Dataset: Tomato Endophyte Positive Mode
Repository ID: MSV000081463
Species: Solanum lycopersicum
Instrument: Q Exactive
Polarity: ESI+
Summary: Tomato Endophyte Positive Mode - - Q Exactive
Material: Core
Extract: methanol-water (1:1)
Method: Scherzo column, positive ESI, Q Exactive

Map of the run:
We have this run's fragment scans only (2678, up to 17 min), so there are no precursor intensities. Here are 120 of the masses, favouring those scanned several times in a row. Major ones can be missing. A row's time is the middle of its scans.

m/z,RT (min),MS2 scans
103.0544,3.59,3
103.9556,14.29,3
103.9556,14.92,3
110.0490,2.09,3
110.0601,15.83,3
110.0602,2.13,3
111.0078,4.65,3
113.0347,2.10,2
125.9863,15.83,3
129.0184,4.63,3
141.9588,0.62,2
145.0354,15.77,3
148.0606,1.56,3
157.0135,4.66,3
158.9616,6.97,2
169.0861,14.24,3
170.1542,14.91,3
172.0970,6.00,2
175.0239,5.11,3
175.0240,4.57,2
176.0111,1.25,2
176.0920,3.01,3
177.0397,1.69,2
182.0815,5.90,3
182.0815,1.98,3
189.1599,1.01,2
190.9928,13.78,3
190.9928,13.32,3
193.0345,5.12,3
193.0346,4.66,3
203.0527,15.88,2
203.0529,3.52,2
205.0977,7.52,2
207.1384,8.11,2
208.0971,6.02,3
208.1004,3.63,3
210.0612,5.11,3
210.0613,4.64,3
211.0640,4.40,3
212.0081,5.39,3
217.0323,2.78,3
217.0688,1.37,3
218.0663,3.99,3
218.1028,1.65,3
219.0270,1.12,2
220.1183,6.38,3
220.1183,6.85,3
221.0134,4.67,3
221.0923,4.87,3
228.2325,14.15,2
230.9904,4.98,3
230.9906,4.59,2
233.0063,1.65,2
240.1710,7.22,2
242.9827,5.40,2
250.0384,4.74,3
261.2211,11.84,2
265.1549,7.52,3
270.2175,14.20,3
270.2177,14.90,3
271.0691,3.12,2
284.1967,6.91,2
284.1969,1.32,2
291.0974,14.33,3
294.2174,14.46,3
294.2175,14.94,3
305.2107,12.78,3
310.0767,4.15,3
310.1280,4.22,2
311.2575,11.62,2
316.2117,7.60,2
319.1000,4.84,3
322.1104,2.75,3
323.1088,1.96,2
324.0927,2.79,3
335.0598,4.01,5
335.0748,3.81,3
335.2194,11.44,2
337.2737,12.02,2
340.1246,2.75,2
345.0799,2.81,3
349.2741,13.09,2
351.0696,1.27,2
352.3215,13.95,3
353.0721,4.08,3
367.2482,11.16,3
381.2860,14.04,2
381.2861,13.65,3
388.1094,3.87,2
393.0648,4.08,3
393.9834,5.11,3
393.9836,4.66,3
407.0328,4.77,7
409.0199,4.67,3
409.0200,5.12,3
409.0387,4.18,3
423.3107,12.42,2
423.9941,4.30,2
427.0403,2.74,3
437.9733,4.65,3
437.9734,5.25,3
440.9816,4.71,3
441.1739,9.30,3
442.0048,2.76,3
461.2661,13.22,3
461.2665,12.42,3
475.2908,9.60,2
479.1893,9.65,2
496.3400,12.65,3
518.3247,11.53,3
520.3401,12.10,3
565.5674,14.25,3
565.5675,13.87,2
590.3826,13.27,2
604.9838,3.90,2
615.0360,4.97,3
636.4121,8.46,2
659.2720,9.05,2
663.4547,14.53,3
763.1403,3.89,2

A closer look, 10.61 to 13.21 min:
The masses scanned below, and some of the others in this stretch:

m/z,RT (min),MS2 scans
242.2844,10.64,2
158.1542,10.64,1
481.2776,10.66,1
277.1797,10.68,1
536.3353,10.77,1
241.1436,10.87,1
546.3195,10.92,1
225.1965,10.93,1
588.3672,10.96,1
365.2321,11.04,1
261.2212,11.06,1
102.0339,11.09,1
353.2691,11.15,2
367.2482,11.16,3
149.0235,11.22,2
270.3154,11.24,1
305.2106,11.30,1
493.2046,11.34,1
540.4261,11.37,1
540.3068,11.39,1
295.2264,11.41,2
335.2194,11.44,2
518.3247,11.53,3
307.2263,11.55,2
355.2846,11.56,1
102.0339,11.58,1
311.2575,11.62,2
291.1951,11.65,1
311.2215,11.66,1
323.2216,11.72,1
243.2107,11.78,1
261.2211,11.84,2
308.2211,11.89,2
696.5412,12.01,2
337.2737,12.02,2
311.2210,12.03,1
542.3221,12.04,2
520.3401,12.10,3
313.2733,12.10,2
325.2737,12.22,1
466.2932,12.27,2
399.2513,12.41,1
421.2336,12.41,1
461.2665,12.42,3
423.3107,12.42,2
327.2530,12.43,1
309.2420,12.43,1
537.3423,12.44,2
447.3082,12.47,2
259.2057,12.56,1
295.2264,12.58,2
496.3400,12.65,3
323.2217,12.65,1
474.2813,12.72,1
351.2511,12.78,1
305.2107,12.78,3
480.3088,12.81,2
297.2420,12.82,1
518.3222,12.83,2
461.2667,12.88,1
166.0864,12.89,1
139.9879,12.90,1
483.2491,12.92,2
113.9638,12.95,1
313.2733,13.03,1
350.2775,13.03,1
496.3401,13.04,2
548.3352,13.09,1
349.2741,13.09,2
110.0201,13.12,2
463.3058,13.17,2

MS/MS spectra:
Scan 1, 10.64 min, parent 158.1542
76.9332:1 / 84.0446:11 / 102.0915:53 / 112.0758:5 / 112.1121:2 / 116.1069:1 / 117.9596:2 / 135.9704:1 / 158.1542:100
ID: Likely formula C9H19NO ([M+H]+, ion C9H20NO+). Estimated probability 0.96.
Fragment ions:
- m/z 102.0915 C5H12NO+ (loss of C4H8)
- m/z 158.1542 C9H20NO+ (precursor)

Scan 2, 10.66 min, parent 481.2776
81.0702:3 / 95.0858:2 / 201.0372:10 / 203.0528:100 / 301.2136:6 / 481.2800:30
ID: Likely formula C24H42O8 ([M+Na]+, ion C24H42NaO8+). Estimated probability 0.94.
Fragment ions:
- m/z 201.0372 C6H10NaO6+
- m/z 203.0528 C6H12NaO6+
- m/z 301.2136 C18H30NaO2+
- m/z 481.2800 C24H42NaO8+ (precursor)

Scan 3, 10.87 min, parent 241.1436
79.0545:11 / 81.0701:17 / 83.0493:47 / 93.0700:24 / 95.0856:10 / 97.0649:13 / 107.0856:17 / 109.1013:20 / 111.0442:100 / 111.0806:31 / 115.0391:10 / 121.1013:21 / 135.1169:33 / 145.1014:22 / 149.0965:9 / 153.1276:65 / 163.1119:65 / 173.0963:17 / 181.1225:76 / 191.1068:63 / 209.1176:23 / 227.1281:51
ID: Likely formula C13H20O4 ([M+H]+, ion C13H21O4+). Estimated probability 0.72.
Fragment ions:
- m/z 79.0545 C6H7+
- m/z 81.0701 C6H9+
- m/z 83.0493 C5H7O+
- m/z 93.0700 C7H9+
- m/z 95.0856 C7H11+
- m/z 97.0649 C6H9O+
- m/z 107.0856 C8H11+
- m/z 109.1013 C8H13+
- m/z 111.0442 C6H7O2+
- m/z 111.0806 C7H11O+
- m/z 115.0391 C5H7O3+
- m/z 121.1013 C9H13+
- m/z 135.1169 C10H15+
- m/z 145.1014 C11H13+
- m/z 149.0965 C10H13O+ (loss of C3H8O3)
- m/z 153.1276 C10H17O+ (loss of C3H4O3)
- m/z 163.1119 C11H15O+ (loss of C2H6O3)
- m/z 173.0963 C12H13O+
- m/z 181.1225 C11H17O2+ (loss of C2H4O2)
- m/z 191.1068 C12H15O2+
- m/z 209.1176 C12H17O3+ (loss of CH4O)
- m/z 227.1281 C12H19O4+ (loss of CH2)
Chance of each structure for C13H20O4 [M+H]+:
- methyl 7-(3-hydroxy-5-oxocyclopenten-1-yl)heptanoate, COC(=O)CCCCCCC1=CC(O)CC1=O, p=9%
- methyl 7-(2,5-dioxocyclopentyl)heptanoate, COC(=O)CCCCCCC1C(=O)CCC1=O, p=9%
- methyl 7-(2-methyl-5-oxo-2H-furan-4-yl)heptanoate, COC(=O)CCCCCCC1=CC(C)OC1=O, p=4%
- methyl 7-(4-hydroxy-5-oxocyclopenten-1-yl)heptanoate, COC(=O)CCCCCCC1=CCC(O)C1=O, p=4%
- not listed, p=74%

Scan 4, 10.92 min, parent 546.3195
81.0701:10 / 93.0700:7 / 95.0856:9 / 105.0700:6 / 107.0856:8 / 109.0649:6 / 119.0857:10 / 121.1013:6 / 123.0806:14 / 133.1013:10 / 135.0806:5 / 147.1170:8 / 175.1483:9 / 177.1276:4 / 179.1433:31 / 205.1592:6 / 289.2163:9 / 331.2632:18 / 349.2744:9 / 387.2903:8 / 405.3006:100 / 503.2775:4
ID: Composition C27H49NO8P+; not identified further. Estimated probability 0.96. Likely class: Glycerophospholipids.
Fragment ions:
- m/z 81.0701 C6H9+
- m/z 93.0700 C7H9+
- m/z 95.0856 C7H11+
- m/z 105.0700 C8H9+
- m/z 107.0856 C8H11+
- m/z 109.0649 C7H9O+
- m/z 119.0857 C9H11+
- m/z 121.1013 C9H13+
- m/z 123.0806 C8H11O+
- m/z 133.1013 C10H13+
- m/z 135.0806 C9H11O+
- m/z 147.1170 C11H15+
- m/z 175.1483 C13H19+
- m/z 177.1276 C12H17O+
- m/z 179.1433 C12H19O+
- m/z 205.1592 C14H21O+
- m/z 289.2163 C19H29O2+
- m/z 331.2632 C22H35O2+
- m/z 349.2744 C22H37O3+
- m/z 387.2903 C25H39O3+
- m/z 405.3006 C25H41O4+
- m/z 503.2775 C25H44O8P+ (loss of C2H5N)

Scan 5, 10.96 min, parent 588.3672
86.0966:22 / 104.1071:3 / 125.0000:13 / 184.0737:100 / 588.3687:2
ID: Lipid PC 22:3 (C30H54NO8P, [M+H]+); chains and positions are not fixed. Estimated probability 0.93.
Fragment ions:
- m/z 86.0966 C5H12N+
- m/z 125.0000 C2H6O4P+
- m/z 184.0737 C5H15NO4P+
- m/z 588.3687 C30H55NO8P+ (precursor)

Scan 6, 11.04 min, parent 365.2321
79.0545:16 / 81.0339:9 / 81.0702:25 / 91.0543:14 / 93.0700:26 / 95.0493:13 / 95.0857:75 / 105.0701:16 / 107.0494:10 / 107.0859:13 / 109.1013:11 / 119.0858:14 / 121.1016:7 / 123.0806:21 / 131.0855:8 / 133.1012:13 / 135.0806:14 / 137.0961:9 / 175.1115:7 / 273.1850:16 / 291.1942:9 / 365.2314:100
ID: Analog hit: 4-acetyloxy-8-(3-oxo-2-pent-2-enylcyclopenten-1-yl)octanoic acid | CCC=CCC1=C(CCCCC(CCC(=O)O)OC(C)=O)CCC1=O | [M+H]+ | delta +14.0157 | +CH2. 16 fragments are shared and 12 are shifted. That gives C21H32O5 ([M+H]+). The link is tentative.
Fragment ions:
- m/z 79.0545 C6H7+
- m/z 81.0702 C6H9+
- m/z 91.0543 C7H7+
- m/z 93.0700 C7H9+
- m/z 95.0493 C6H7O+
- m/z 95.0857 C7H11+
- m/z 105.0701 C8H9+
- m/z 107.0494 C7H7O+
- m/z 107.0859 C8H11+
- m/z 109.1013 C8H13+
- m/z 119.0858 C9H11+
- m/z 121.1016 C9H13+
- m/z 123.0806 C8H11O+
- m/z 131.0855 C10H11+
- m/z 133.1012 C10H13+
- m/z 135.0806 C9H11O+
- m/z 137.0961 C9H13O+
- m/z 175.1115 C12H15O+
- m/z 365.2314 C21H33O5+ (precursor)

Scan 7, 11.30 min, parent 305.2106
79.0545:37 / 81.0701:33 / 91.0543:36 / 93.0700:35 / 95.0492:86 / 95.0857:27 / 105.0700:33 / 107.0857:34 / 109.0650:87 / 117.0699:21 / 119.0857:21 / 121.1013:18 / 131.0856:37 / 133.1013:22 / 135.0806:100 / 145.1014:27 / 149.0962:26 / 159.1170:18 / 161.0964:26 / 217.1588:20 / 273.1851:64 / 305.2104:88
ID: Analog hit: Norethandrolone | CCC1(O)CCC2C3CCC4=CC(=O)CCC4C3CCC21C | [M+H]+ | delta +1.9793 | +O -CH2. (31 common, 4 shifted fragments) Formula C19H28O3, [M+H]+. Treat the relationship as a lead only.
Fragment ions:
- m/z 79.0545 C6H7+
- m/z 81.0701 C6H9+
- m/z 91.0543 C7H7+
- m/z 93.0700 C7H9+
- m/z 95.0492 C6H7O+
- m/z 95.0857 C7H11+
- m/z 105.0700 C8H9+
- m/z 107.0857 C8H11+
- m/z 109.0650 C7H9O+
- m/z 117.0699 C9H9+
- m/z 119.0857 C9H11+
- m/z 121.1013 C9H13+
- m/z 131.0856 C10H11+
- m/z 133.1013 C10H13+
- m/z 135.0806 C9H11O+
- m/z 145.1014 C11H13+
- m/z 149.0962 C10H13O+
- m/z 159.1170 C12H15+
- m/z 161.0964 C11H13O+
- m/z 305.2104 C19H29O3+ (precursor)

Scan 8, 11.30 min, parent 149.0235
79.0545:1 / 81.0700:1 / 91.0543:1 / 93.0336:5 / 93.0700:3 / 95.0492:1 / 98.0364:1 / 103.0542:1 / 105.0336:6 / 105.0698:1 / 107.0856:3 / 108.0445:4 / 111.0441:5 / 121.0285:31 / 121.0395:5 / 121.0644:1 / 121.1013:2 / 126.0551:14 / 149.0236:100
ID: Composition C8H5O3+; not identified further. Estimated probability 1.00.
Fragment ions:
- m/z 93.0336 C6H5O+ (loss of C2O2)
- m/z 105.0336 C7H5O+ (loss of CO2)
- m/z 121.0285 C7H5O2+ (loss of CO)
- m/z 149.0236 C8H5O3+ (precursor)

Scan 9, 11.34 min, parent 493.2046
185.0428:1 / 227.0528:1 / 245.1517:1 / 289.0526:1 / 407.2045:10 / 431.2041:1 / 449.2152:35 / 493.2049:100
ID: Likely formula C23H34O10 ([M+Na]+, ion C23H34NaO10+). Estimated probability 0.97.
Fragment ions:
- m/z 227.0528 C8H12NaO6+
- m/z 407.2045 C20H32NaO7+ (loss of C3H2O3)
- m/z 449.2152 C22H34NaO8+ (loss of CO2)
- m/z 493.2049 C23H34NaO10+ (precursor)

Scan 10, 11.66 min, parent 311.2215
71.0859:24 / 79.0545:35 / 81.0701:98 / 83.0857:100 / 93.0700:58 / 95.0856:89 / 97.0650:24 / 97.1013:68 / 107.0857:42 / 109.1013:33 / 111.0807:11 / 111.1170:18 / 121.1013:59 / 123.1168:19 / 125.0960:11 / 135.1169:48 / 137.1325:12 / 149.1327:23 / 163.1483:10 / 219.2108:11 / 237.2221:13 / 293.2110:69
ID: Level 3: related to FA 18:2;O, with +O -H2 (+13.9793 Da). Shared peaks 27, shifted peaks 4. So [M+H]+ of C18H30O4. Probably CH2 oxidized to a carbonyl; the site is not known. The scaffold is a hypothesis.
Fragment ions:
- m/z 71.0859 C5H11+
- m/z 79.0545 C6H7+
- m/z 81.0701 C6H9+
- m/z 83.0857 C6H11+
- m/z 93.0700 C7H9+
- m/z 95.0856 C7H11+
- m/z 97.0650 C6H9O+
- m/z 97.1013 C7H13+
- m/z 107.0857 C8H11+
- m/z 109.1013 C8H13+
- m/z 111.0807 C7H11O+
- m/z 111.1170 C8H15+
- m/z 121.1013 C9H13+
- m/z 123.1168 C9H15+
- m/z 125.0960 C8H13O+
- m/z 135.1169 C10H15+
- m/z 137.1325 C10H17+
- m/z 149.1327 C11H17+
- m/z 163.1483 C12H19+
- m/z 293.2110 C18H29O3+ (loss of H2O)

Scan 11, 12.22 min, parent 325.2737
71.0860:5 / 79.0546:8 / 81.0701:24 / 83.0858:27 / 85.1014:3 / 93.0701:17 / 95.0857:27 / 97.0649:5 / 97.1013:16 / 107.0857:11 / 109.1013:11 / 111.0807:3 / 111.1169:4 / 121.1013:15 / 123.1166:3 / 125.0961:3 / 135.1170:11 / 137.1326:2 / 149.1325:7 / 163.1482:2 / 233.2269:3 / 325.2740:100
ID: Composition C20H37O3+; not identified further. Estimated probability 0.99. Likely class: Glycerolipids.
Fragment ions:
- m/z 71.0860 C5H11+
- m/z 79.0546 C6H7+
- m/z 81.0701 C6H9+
- m/z 83.0858 C6H11+
- m/z 85.1014 C6H13+
- m/z 93.0701 C7H9+
- m/z 95.0857 C7H11+
- m/z 97.0649 C6H9O+
- m/z 97.1013 C7H13+
- m/z 107.0857 C8H11+
- m/z 109.1013 C8H13+
- m/z 111.0807 C7H11O+
- m/z 111.1169 C8H15+
- m/z 121.1013 C9H13+
- m/z 123.1166 C9H15+
- m/z 125.0961 C8H13O+
- m/z 135.1170 C10H15+
- m/z 137.1326 C10H17+
- m/z 149.1325 C11H17+
- m/z 163.1482 C12H19+
- m/z 233.2269 C17H29+ (loss of C3H8O3)
- m/z 325.2740 C20H37O3+ (precursor)

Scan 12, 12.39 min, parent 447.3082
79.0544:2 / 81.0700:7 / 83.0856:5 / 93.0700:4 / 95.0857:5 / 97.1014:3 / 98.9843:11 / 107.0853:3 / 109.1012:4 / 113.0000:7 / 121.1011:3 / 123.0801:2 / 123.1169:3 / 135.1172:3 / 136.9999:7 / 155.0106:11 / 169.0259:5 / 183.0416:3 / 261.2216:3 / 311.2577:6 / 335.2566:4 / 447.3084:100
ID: Small ions: 135.1172 C10H15+, 123.1169 C9H15+, 121.1011 C9H13+, 109.1012 C8H13+, 107.0853 C8H11+, 97.1014 C7H13+, 95.0857 C7H11+, 93.0700 C7H9+, 83.0856 C6H11+, 81.0700 C6H9+, 79.0544 C6H7+. Candidate ion formulas, none certain: C25H44NaO5+, score 0.10. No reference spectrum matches.

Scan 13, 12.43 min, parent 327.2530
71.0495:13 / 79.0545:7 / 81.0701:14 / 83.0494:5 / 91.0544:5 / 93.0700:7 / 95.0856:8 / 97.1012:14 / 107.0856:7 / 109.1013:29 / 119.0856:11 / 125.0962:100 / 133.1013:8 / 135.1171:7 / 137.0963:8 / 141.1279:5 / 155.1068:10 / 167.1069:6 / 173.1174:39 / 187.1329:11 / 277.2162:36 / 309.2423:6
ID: A weak lead: FA 18:2;O2 methyl ester, C19H34O4, [M+H]+. Estimated probability 0.51.
Fragment ions:
- m/z 71.0495 C4H7O+
- m/z 79.0545 C6H7+
- m/z 81.0701 C6H9+
- m/z 83.0494 C5H7O+
- m/z 91.0544 C7H7+
- m/z 93.0700 C7H9+
- m/z 95.0856 C7H11+
- m/z 97.1012 C7H13+
- m/z 107.0856 C8H11+
- m/z 109.1013 C8H13+
- m/z 119.0856 C9H11+
- m/z 125.0962 C8H13O+
- m/z 133.1013 C10H13+
- m/z 135.1171 C10H15+
- m/z 137.0963 C9H13O+
- m/z 141.1279 C9H17O+
- m/z 155.1068 C9H15O2+
- m/z 167.1069 C10H15O2+
- m/z 173.1174 C9H17O3+
- m/z 187.1329 C10H19O3+
- m/z 277.2162 C18H29O2+
- m/z 309.2423 C19H33O3+ (loss of H2O)

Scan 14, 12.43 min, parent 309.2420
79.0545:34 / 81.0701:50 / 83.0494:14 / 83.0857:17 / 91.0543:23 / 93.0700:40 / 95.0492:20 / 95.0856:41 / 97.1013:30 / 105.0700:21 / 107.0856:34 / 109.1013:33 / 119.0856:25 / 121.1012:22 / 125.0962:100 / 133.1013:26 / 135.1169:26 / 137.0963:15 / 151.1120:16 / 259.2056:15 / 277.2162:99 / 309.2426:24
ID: Comes out with scan 13, and the two masses fit one molecule, C19H34O4, as [M+H]+ there and [M+H-H2O]+ here. The ion is then C19H33O3+.
Fragment ions:
- m/z 79.0545 C6H7+
- m/z 81.0701 C6H9+
- m/z 83.0494 C5H7O+
- m/z 83.0857 C6H11+
- m/z 91.0543 C7H7+
- m/z 93.0700 C7H9+
- m/z 95.0492 C6H7O+
- m/z 95.0856 C7H11+
- m/z 97.1013 C7H13+
- m/z 105.0700 C8H9+
- m/z 107.0856 C8H11+
- m/z 109.1013 C8H13+
- m/z 119.0856 C9H11+
- m/z 121.1012 C9H13+
- m/z 125.0962 C8H13O+
- m/z 133.1013 C10H13+
- m/z 135.1169 C10H15+
- m/z 137.0963 C9H13O+
- m/z 151.1120 C10H15O+
- m/z 259.2056 C18H27O+
- m/z 277.2162 C18H29O2+ (loss of CH4O)
- m/z 309.2426 C19H33O3+ (precursor)

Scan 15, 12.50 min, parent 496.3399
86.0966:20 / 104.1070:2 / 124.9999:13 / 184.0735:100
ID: Composition C24H51NO7P+; not identified further. Estimated probability 1.00. Likely class: Glycerophospholipids.
Fragment ions:
- m/z 86.0966 C5H12N+
- m/z 124.9999 C2H6O4P+
- m/z 184.0735 C5H15NO4P+

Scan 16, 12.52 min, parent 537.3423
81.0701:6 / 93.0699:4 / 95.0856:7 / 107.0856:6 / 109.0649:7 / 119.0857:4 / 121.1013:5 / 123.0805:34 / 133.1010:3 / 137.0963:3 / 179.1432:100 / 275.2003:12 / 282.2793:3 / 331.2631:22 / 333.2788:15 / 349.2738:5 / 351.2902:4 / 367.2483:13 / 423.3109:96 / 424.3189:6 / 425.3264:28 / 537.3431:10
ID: Composition C30H49O8+; not identified further. Estimated probability 0.92.
Fragment ions:
- m/z 81.0701 C6H9+
- m/z 95.0856 C7H11+
- m/z 107.0856 C8H11+
- m/z 109.0649 C7H9O+
- m/z 119.0857 C9H11+
- m/z 121.1013 C9H13+
- m/z 123.0805 C8H11O+
- m/z 179.1432 C12H19O+
- m/z 275.2003 C18H27O2+
- m/z 331.2631 C22H35O2+
- m/z 333.2788 C22H37O2+
- m/z 349.2738 C22H37O3+
- m/z 351.2902 C22H39O3+
- m/z 367.2483 C21H35O5+
- m/z 423.3109 C25H43O5+
- m/z 425.3264 C25H45O5+
- m/z 537.3431 C30H49O8+ (precursor)

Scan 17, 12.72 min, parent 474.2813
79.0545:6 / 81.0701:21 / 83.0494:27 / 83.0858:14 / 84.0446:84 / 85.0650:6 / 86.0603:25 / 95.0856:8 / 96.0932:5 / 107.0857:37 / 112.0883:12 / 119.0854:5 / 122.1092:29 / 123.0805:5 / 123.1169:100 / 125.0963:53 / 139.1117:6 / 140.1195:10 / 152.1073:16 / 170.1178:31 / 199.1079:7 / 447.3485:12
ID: Likely formula C22H36N2O8 ([M+NH4]+, ion C22H40N3O8+). This ion alone may not settle the call. Estimated probability 0.77.
Fragment ions:
- m/z 79.0545 C6H7+
- m/z 81.0701 C6H9+
- m/z 83.0494 C5H7O+
- m/z 83.0858 C6H11+
- m/z 84.0446 C4H6NO+
- m/z 85.0650 C5H9O+
- m/z 86.0603 C4H8NO+
- m/z 95.0856 C7H11+
- m/z 107.0857 C8H11+
- m/z 119.0854 C9H11+
- m/z 123.0805 C8H11O+
- m/z 123.1169 C9H15+
- m/z 125.0963 C8H13O+
- m/z 139.1117 C9H15O+
- m/z 152.1073 C9H14NO+
- m/z 170.1178 C9H16NO2+
- m/z 199.1079 C9H15N2O3+

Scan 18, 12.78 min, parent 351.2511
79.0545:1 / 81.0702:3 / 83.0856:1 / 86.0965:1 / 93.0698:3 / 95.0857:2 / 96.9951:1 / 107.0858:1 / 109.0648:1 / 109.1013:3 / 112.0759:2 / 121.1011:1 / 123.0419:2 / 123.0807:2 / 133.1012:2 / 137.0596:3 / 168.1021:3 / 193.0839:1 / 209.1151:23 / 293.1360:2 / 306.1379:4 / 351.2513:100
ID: Composition C21H35O4+; not identified further. A better scan would help confirm this.

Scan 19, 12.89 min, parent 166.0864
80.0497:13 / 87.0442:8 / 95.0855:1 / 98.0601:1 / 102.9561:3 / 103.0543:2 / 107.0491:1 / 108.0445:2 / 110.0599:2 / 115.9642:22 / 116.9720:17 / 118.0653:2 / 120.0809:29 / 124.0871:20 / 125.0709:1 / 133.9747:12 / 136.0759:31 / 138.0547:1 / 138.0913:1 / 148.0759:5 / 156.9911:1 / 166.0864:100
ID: Likely formula C9H11NO2 ([M+H]+, ion C9H12NO2+). Estimated probability 0.72.
Fragment ions:
- m/z 80.0497 C5H6N+ (loss of C4H6O2)
- m/z 87.0442 C4H7O2+ (loss of C5H5N)
- m/z 95.0855 C7H11+ (loss of C2HNO2)
- m/z 98.0601 C5H8NO+ (loss of C4H4O)
- m/z 103.0543 C8H7+ (loss of CH5NO2)
- m/z 107.0491 C7H7O+ (loss of C2H5NO)
- m/z 108.0445 C6H6NO+ (loss of C3H6O)
- m/z 110.0599 C6H8NO+ (loss of C3H4O)
- m/z 118.0653 C8H8N+ (loss of CH4O2)
- m/z 120.0809 C8H10N+ (loss of CH2O2)
- m/z 136.0759 C8H10NO+ (loss of CH2O)
- m/z 138.0547 C7H8NO2+ (loss of C2H4)
- m/z 138.0913 C8H12NO+ (loss of CO)
- m/z 148.0759 C9H10NO+ (loss of H2O)
- m/z 166.0864 C9H12NO2+ (precursor)
Chance of each structure for C9H11NO2 [M+H]+:
- Phenylalanine, NC(Cc1ccccc1)C(=O)O, p=9%
- 3-(hydroxymethyl)-6,7-dihydro-5H-indolizin-8-one, O=C1CCCn2c(CO)ccc21, p=3%
- not listed, p=88%

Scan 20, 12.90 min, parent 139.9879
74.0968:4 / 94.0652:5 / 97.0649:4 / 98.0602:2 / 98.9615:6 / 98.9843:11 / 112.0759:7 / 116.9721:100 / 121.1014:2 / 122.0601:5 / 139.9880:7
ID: Likely inorganic or metal-containing ion. Estimated probability 0.80.

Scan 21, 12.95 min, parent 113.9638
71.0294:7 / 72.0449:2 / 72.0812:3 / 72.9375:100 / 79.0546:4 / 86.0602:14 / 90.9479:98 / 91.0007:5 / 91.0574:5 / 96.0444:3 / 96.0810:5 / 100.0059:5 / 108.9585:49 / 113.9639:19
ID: Probably not a sample metabolite as such: iron adduct ion, FeC2H4NO+. Estimated probability 0.97.

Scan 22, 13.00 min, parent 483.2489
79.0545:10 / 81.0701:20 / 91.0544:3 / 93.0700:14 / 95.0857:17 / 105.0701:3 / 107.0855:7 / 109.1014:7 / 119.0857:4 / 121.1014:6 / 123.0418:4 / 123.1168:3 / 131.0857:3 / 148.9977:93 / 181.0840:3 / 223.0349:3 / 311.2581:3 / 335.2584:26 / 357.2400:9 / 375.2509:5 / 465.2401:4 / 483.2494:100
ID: Best ion formula, uncertain: C23H41NaO7P+. Estimated probability 0.58.
Fragment ions:
- m/z 79.0545 C6H7+
- m/z 81.0701 C6H9+
- m/z 93.0700 C7H9+
- m/z 95.0857 C7H11+
- m/z 107.0855 C8H11+
- m/z 109.1014 C8H13+
- m/z 121.1014 C9H13+
- m/z 123.0418 C5H8NaO2+
- m/z 148.9977 C2H7NaO4P+
- m/z 335.2584 C21H35O3+
- m/z 375.2509 C21H36NaO4+
- m/z 465.2401 C23H39NaO6P+ (loss of H2O)
- m/z 483.2494 C23H41NaO7P+ (precursor)
Chance of each structure for C23H41O7P [M+Na]+:
- CCC=CCC=CCC=CCCCCCCCC(=O)OCC(O)COP(=O)(O)OCC, p=47%
- not listed, p=53%

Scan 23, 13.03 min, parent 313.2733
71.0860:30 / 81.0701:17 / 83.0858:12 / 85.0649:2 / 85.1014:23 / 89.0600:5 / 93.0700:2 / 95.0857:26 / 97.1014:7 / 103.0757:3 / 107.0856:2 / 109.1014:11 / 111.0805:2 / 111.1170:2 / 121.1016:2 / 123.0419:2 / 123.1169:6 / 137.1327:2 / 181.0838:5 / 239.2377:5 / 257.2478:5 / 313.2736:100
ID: Likely the lipid MG 16:0 (C19H38O4, [M+H-H2O]+). Estimated probability 0.79.
Fragment ions:
- m/z 71.0860 C5H11+
- m/z 81.0701 C6H9+
- m/z 83.0858 C6H11+
- m/z 85.0649 C5H9O+
- m/z 85.1014 C6H13+
- m/z 93.0700 C7H9+
- m/z 95.0857 C7H11+
- m/z 97.1014 C7H13+
- m/z 103.0757 C5H11O2+
- m/z 107.0856 C8H11+
- m/z 109.1014 C8H13+
- m/z 111.0805 C7H11O+
- m/z 111.1170 C8H15+
- m/z 121.1016 C9H13+
- m/z 123.1169 C9H15+
- m/z 137.1327 C10H17+
- m/z 239.2377 C16H31O+ (loss of C3H6O2)
- m/z 257.2478 C16H33O2+ (loss of C3H4O)
- m/z 313.2736 C19H37O3+ (precursor)

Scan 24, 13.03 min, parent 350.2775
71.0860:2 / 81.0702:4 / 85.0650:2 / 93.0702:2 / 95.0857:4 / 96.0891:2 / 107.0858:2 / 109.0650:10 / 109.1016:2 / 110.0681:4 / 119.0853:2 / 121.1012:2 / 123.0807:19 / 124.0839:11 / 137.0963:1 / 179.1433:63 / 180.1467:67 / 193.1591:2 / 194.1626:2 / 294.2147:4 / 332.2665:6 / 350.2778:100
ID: Composition C22H37O3+; not identified further. The selected precursor is its M+1 isotope peak. Estimated probability 0.96.

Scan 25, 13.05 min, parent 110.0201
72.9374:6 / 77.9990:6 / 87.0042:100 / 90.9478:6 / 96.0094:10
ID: Likely inorganic or metal-containing ion. Estimated probability 0.92.

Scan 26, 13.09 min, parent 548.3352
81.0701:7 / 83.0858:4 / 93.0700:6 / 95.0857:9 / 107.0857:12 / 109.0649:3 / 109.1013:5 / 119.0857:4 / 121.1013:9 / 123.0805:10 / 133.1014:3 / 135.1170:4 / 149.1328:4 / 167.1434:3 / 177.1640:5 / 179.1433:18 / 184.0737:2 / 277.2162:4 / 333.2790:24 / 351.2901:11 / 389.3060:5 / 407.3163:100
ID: Composition C27H51NO8P+; not identified further. Estimated probability 1.00. Likely class: Glycerophospholipids.
Fragment ions:
- m/z 81.0701 C6H9+
- m/z 83.0858 C6H11+
- m/z 93.0700 C7H9+
- m/z 95.0857 C7H11+
- m/z 107.0857 C8H11+
- m/z 109.1013 C8H13+
- m/z 119.0857 C9H11+
- m/z 121.1013 C9H13+
- m/z 123.0805 C8H11O+
- m/z 177.1640 C13H21+
- m/z 179.1433 C12H19O+
- m/z 277.2162 C18H29O2+
- m/z 333.2790 C22H37O2+
- m/z 351.2901 C22H39O3+
- m/z 389.3060 C25H41O3+
- m/z 407.3163 C25H43O4+

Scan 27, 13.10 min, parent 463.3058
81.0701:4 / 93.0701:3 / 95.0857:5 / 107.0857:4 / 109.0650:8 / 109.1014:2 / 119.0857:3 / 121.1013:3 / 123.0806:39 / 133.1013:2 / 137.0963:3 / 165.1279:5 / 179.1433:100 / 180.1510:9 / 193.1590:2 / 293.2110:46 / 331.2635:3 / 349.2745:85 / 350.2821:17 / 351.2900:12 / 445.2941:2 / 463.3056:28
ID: Composition C27H43O6+; not identified further. Estimated probability 0.96. Likely class: Fatty Acyls.
Fragment ions:
- m/z 81.0701 C6H9+
- m/z 95.0857 C7H11+
- m/z 109.0650 C7H9O+
- m/z 123.0806 C8H11O+
- m/z 165.1279 C11H17O+
- m/z 179.1433 C12H19O+
- m/z 293.2110 C18H29O3+
- m/z 349.2745 C22H37O3+
- m/z 350.2821 C22H38O3+•
- m/z 351.2900 C22H39O3+
- m/z 463.3056 C27H43O6+ (precursor)

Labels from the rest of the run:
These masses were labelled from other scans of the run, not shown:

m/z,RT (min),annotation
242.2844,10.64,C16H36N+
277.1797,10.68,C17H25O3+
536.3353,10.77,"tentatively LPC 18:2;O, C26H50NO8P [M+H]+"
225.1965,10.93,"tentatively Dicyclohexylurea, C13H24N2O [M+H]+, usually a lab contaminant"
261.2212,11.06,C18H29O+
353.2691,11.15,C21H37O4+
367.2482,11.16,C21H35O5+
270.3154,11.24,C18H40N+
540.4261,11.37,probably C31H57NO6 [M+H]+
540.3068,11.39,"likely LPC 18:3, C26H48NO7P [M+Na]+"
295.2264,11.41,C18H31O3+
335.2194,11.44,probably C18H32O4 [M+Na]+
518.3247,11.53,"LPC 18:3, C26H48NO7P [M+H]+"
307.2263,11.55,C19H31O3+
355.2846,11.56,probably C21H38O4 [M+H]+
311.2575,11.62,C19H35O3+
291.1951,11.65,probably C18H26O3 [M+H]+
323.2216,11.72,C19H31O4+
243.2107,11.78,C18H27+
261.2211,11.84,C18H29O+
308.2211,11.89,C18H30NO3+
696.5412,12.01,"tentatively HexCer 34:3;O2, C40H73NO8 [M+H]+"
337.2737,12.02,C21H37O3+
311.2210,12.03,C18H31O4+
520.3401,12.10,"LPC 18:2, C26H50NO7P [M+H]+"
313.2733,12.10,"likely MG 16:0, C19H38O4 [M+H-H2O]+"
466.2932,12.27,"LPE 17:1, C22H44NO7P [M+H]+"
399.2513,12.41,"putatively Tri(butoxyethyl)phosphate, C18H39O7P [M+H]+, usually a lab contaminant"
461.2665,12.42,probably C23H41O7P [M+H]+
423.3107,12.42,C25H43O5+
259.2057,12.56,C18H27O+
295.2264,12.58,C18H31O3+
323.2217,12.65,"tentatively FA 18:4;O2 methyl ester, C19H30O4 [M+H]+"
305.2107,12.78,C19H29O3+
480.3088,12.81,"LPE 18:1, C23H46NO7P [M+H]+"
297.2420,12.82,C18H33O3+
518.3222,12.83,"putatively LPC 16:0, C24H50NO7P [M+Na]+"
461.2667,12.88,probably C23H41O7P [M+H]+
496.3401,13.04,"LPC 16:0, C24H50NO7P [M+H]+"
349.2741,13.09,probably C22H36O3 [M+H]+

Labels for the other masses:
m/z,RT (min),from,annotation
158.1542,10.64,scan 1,probably C9H19NO [M+H]+
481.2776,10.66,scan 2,probably C24H42O8 [M+Na]+
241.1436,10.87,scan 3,probably C13H20O4 [M+H]+
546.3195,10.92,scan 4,C27H49NO8P+
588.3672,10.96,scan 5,"PC 22:3, C30H54NO8P [M+H]+"
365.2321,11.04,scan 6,probably C21H32O5 [M+H]+
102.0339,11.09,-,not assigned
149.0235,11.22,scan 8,C8H5O3+
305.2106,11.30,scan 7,probably C19H28O3 [M+H]+
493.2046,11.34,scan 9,probably C23H34O10 [M+Na]+
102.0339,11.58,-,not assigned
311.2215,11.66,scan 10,probably C18H30O4 [M+H]+
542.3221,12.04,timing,probably [M+Na]+ of the molecule that gives 520.3401 (LPC 18:2)
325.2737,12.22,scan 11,C20H37O3+
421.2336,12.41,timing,"probably [M+Na]+ of the molecule that gives 399.2513 (putatively Tri(butoxyethyl)phosphate), usually a lab contaminant"
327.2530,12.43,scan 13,"tentatively FA 18:2;O2 methyl ester, C19H34O4 [M+H]+"
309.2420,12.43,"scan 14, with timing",probably [M+H-H2O]+ of the molecule that gives 327.2530 (tentatively FA 18:2;O2 methyl ester)
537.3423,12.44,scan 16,C30H49O8+
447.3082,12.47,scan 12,not assigned
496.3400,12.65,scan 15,C24H51NO7P+
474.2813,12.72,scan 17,probably C22H36N2O8 [M+NH4]+
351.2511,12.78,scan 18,probably C21H35O4+
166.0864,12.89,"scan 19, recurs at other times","probably C9H11NO2 [M+H]+ (perhaps background, or a peak's tail)"
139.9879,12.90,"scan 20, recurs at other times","probably an inorganic or metal-containing ion (perhaps background, or a peak's tail)"
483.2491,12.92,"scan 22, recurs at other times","tentatively C23H41NaO7P+ (perhaps background, or a peak's tail)"
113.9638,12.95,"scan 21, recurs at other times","probably an iron adduct ion (perhaps background, or a peak's tail)"
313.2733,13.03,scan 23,"likely MG 16:0, C19H38O4 [M+H-H2O]+"
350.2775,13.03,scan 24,perhaps an isotope peak of C22H37O3+
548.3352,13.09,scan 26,C27H51NO8P+
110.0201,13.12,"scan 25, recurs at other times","probably an inorganic or metal-containing ion (perhaps background, or a peak's tail)"
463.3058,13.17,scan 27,C27H43O6+

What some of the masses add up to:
- At 12.10 min, 2 masses probably come from one molecule, LPC 18:2 (C26H50NO7P): 520.3401 [M+H]+ and 542.3221 [M+Na]+.
- At 12.41 min, 2 masses probably come from one molecule, putatively Tri(butoxyethyl)phosphate (C18H39O7P), usually a lab contaminant: 399.2513 [M+H]+ and 421.2336 [M+Na]+.
- At 12.43 min, 2 masses probably come from one molecule, tentatively FA 18:2;O2 methyl ester (C19H34O4): 327.2530 [M+H]+ and 309.2420 [M+H-H2O]+.